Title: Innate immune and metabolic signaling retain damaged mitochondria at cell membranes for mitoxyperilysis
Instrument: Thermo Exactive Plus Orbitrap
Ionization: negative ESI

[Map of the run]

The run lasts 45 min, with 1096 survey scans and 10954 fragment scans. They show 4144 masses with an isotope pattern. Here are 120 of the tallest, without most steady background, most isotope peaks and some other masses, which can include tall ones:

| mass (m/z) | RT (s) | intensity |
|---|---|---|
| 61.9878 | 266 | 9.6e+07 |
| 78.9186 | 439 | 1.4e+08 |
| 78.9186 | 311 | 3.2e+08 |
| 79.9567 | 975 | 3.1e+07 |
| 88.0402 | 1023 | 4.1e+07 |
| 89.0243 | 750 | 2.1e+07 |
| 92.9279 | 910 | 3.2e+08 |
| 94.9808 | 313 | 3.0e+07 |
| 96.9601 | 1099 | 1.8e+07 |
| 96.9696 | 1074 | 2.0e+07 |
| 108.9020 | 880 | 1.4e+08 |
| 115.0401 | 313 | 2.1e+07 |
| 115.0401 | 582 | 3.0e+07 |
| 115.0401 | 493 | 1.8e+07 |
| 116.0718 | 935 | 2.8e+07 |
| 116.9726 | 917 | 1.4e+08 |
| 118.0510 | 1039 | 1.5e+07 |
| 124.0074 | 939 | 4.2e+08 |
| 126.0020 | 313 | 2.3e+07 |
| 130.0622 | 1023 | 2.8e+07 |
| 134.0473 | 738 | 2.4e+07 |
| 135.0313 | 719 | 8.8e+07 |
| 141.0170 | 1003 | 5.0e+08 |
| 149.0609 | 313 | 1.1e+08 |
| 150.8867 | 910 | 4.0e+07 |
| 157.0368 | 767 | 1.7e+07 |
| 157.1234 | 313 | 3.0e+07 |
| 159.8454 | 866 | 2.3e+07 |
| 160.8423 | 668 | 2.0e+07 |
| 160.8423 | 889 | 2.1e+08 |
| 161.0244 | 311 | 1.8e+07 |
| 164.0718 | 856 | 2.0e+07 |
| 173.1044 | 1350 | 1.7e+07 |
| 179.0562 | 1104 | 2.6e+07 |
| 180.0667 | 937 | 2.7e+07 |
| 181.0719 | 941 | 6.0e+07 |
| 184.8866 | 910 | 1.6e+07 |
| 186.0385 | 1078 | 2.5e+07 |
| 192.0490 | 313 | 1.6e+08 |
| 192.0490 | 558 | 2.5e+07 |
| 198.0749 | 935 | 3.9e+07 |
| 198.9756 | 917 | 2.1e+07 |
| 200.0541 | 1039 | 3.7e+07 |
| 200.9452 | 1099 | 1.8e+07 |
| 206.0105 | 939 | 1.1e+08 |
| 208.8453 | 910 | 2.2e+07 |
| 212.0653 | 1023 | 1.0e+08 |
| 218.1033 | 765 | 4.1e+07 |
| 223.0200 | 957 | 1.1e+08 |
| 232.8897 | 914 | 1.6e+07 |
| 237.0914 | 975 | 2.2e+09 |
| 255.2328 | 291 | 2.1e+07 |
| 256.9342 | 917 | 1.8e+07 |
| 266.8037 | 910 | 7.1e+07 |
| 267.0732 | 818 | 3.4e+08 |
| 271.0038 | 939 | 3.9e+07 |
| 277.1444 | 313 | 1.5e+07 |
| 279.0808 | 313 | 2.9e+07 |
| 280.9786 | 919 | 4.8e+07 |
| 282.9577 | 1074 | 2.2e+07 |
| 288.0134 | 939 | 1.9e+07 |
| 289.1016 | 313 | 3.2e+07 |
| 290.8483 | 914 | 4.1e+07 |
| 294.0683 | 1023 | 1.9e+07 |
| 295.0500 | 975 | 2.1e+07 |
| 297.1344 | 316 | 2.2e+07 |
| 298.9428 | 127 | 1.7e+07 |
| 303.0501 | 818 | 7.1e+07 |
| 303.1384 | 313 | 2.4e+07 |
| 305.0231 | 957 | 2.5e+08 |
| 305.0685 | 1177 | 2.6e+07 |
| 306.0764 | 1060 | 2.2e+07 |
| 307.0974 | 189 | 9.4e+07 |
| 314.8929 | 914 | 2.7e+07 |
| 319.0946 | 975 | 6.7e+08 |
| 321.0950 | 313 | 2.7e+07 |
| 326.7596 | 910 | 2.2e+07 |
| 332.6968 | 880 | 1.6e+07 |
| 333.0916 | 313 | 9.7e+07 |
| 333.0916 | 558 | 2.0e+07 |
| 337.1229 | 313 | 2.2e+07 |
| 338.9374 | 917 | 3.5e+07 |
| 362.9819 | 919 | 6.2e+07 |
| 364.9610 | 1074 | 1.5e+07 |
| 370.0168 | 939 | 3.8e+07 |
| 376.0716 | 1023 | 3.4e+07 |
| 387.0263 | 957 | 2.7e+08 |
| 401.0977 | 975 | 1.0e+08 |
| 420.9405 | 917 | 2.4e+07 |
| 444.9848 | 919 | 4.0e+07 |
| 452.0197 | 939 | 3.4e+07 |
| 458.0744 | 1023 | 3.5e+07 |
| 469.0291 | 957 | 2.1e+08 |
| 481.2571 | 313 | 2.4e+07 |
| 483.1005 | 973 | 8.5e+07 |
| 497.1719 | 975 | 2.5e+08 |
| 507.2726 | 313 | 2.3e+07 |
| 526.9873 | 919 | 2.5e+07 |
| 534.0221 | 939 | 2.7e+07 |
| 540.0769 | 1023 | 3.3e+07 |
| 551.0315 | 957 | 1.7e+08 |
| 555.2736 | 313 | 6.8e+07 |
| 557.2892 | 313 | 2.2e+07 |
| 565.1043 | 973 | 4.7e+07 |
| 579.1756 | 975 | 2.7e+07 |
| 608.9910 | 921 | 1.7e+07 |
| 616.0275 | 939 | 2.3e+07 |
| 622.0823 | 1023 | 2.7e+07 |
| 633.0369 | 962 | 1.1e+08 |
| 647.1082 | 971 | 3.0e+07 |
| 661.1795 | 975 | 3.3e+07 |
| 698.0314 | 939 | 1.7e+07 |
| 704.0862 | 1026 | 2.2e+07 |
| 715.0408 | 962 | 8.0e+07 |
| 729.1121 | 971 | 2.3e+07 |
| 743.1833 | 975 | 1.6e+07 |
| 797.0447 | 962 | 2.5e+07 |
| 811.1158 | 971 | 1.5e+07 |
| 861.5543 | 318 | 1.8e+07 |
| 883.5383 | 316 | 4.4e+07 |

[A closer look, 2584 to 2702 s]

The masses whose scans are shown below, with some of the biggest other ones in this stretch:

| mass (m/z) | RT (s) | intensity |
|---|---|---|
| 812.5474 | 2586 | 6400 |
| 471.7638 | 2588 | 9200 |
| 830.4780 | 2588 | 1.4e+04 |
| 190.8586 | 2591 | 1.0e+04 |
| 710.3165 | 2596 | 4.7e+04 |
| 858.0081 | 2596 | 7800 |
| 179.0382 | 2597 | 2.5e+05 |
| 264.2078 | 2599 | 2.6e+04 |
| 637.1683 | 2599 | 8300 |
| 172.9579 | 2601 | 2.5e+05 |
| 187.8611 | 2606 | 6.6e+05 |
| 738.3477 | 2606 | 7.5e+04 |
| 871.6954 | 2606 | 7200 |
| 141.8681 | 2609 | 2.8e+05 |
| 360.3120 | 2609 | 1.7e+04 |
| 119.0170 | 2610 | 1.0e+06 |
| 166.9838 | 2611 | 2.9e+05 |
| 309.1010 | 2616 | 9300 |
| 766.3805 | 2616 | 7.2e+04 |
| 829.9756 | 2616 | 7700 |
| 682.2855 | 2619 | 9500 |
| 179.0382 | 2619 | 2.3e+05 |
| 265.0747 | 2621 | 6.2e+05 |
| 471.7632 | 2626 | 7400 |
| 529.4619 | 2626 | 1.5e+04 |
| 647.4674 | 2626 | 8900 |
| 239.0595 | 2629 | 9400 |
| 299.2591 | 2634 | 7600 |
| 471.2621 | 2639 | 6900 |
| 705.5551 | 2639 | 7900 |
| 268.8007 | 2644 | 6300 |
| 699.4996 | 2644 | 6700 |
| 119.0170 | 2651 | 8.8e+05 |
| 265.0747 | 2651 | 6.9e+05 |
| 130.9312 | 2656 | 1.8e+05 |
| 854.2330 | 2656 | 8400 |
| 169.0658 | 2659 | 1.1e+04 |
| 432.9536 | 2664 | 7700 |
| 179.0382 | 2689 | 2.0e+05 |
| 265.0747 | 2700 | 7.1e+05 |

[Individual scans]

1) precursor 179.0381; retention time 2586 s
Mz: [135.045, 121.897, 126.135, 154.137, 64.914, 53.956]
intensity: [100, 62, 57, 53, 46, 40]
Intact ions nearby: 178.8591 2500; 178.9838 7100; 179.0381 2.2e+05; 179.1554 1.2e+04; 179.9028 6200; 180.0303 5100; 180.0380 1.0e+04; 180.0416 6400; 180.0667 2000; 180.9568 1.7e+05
Ion formula probably C6H11O4S-. A better scan would help confirm this.

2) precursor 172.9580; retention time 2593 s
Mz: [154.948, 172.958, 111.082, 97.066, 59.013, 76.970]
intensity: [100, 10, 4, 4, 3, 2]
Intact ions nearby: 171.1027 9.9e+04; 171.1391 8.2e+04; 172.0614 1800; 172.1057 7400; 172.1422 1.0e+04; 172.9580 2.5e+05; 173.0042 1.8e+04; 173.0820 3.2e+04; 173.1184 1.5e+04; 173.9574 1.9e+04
Likely inorganic or metal-containing ion. (p = 0.80)

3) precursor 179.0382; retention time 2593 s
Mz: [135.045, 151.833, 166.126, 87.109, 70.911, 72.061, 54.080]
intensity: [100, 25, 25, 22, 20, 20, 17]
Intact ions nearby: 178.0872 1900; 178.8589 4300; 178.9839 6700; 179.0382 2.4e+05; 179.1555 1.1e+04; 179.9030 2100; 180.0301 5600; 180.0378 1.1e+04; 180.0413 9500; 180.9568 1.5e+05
Ion formula probably C6H11O4S-. A better scan would help confirm this.

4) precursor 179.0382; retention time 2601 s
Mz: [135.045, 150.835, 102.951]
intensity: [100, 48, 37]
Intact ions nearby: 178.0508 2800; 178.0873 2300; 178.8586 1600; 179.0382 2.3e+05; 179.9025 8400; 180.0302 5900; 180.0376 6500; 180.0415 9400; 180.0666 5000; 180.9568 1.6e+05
Ion formula probably C6H11O4S-. A better scan would help confirm this.

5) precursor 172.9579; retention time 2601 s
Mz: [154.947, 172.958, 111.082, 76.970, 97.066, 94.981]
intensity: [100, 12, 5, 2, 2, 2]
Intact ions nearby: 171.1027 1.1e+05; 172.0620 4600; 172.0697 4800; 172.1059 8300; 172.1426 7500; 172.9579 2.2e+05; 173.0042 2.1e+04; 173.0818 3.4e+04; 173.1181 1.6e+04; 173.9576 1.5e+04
Likely inorganic or metal-containing ion. (p = 0.80)

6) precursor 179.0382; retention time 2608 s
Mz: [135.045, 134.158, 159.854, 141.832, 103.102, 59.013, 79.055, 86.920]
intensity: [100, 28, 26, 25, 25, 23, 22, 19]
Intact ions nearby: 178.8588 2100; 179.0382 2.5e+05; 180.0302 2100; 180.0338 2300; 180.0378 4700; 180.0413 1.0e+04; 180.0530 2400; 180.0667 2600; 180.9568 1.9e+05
Ion formula probably C6H11O4S-. A better scan would help confirm this.

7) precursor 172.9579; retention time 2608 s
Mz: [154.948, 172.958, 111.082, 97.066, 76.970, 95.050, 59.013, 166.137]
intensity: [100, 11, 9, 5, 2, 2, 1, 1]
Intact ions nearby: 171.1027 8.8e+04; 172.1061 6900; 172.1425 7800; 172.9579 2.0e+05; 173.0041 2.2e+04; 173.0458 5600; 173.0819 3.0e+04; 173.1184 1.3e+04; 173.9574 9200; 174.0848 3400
Likely inorganic or metal-containing ion. (p = 0.80)

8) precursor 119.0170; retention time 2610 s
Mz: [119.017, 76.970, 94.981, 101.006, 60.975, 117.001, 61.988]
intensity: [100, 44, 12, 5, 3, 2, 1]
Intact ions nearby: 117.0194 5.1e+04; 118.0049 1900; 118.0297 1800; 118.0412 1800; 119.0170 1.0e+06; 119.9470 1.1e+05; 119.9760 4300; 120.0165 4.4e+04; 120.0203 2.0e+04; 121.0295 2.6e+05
Likely inorganic or metal-containing ion. (p = 0.80)

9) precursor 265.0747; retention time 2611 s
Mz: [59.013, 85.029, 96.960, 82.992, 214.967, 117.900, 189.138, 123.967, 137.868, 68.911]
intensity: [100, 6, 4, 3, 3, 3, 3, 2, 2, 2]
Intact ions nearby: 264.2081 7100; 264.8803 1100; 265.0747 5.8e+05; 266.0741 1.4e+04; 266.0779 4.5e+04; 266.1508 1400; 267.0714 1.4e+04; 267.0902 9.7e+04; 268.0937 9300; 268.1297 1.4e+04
Fragments with one fitting formula: 85.029 C4H5O2-, 59.013 C2H3O2-. Candidate ion formulas, none certain: C10H17O6S-, score 0.40.

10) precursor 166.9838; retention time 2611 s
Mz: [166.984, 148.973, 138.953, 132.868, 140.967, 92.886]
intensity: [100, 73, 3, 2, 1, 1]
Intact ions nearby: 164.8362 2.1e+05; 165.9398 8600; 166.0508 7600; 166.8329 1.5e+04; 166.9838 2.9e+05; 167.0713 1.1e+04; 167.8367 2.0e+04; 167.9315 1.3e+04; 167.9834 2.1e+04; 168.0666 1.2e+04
Precursor loses H2O to 148.973. Candidate ion formulas, none certain: C4H7O3S2-, score 0.69. Top candidate: [M-H]- of C4H8O3S2.

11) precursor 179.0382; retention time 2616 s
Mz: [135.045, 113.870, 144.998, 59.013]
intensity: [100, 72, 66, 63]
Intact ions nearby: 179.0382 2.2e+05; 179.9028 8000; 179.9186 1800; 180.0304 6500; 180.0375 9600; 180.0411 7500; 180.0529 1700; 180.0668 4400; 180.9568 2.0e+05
Ion formula probably C6H11O4S-.

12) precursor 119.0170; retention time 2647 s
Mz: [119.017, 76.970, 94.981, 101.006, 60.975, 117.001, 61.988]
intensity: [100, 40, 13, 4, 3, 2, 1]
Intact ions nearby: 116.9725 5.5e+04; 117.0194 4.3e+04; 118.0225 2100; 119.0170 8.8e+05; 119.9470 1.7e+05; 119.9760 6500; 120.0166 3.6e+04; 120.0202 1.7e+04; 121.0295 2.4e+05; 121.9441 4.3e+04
Likely inorganic or metal-containing ion. (p = 0.80)

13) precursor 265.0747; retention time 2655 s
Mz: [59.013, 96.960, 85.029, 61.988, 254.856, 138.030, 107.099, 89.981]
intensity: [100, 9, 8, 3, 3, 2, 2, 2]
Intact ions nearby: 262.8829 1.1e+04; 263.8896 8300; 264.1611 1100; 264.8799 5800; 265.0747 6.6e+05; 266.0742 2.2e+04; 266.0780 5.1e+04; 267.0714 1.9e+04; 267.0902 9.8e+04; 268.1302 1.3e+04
Candidate ion formulas, none certain: C10H17O6S-, score 0.53; C12H14N2O3P-, score 0.16. Top candidate: [M-H]- of C10H18O6S. Assuming C10H17O6S-: peaks explained: 96.960 HO4S-, 85.029 C4H5O2-, 59.013 C2H3O2-.

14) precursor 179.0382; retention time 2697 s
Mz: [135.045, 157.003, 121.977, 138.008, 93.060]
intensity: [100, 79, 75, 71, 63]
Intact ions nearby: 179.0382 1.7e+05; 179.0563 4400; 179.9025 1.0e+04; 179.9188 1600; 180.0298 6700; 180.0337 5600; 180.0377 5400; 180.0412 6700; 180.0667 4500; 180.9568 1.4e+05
Ion formula probably C6H11O4S-. A better scan would help confirm this. Some main peaks are unassigned, so the spectrum may be mixed.

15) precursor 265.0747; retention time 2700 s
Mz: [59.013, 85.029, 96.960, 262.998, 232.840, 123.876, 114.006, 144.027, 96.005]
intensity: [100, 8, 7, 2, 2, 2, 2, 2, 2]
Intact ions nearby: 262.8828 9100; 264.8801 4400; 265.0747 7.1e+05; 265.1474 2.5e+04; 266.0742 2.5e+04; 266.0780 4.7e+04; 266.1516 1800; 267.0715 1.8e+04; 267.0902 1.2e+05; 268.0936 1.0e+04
Candidate ion formulas, none certain: C10H17O6S-, score 0.77; C13H14ClN2O2-, score 0.12. Top candidate: [M-H]- of C10H18O6S. Assuming C10H17O6S-: fragments: 96.960 HO4S-, 85.029 C4H5O2-, 59.013 C2H3O2-.

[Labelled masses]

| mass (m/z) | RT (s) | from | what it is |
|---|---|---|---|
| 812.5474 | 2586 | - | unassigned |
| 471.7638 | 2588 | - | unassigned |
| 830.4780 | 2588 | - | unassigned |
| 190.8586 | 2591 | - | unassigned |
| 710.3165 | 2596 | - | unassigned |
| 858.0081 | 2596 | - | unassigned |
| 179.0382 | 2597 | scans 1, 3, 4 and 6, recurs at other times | tentatively C6H11O4S- (perhaps background, or a peak's tail) |
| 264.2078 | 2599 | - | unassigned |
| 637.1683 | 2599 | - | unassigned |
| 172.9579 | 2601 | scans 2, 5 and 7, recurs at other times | probably an inorganic or metal-containing ion (perhaps background, or a peak's tail) |
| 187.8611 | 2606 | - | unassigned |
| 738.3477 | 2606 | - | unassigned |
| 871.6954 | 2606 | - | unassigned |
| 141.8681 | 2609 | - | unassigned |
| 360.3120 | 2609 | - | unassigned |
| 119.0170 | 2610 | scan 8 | probably an inorganic or metal-containing ion |
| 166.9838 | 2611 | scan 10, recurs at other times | unassigned (perhaps background, or a peak's tail) |
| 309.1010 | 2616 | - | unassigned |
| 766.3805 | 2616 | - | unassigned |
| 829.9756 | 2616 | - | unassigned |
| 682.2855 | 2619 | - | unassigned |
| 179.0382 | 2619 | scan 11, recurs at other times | tentatively C6H11O4S- (perhaps background, or a peak's tail) |
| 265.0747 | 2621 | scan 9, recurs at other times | unassigned (perhaps background, or a peak's tail) |
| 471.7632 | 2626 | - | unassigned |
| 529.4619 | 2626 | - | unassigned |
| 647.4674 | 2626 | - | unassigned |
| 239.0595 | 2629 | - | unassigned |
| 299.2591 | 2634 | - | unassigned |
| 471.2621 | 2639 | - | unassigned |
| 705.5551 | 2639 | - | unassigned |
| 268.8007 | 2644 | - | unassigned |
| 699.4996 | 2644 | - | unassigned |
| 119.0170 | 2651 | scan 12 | probably an inorganic or metal-containing ion |
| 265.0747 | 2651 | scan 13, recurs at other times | unassigned (perhaps background, or a peak's tail) |
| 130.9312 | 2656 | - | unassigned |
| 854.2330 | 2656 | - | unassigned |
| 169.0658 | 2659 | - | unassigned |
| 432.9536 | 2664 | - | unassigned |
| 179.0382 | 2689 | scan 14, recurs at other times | tentatively C6H11O4S- (the spectrum may be mixed) (perhaps background, or a peak's tail) |
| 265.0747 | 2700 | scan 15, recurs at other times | unassigned (perhaps background, or a peak's tail) |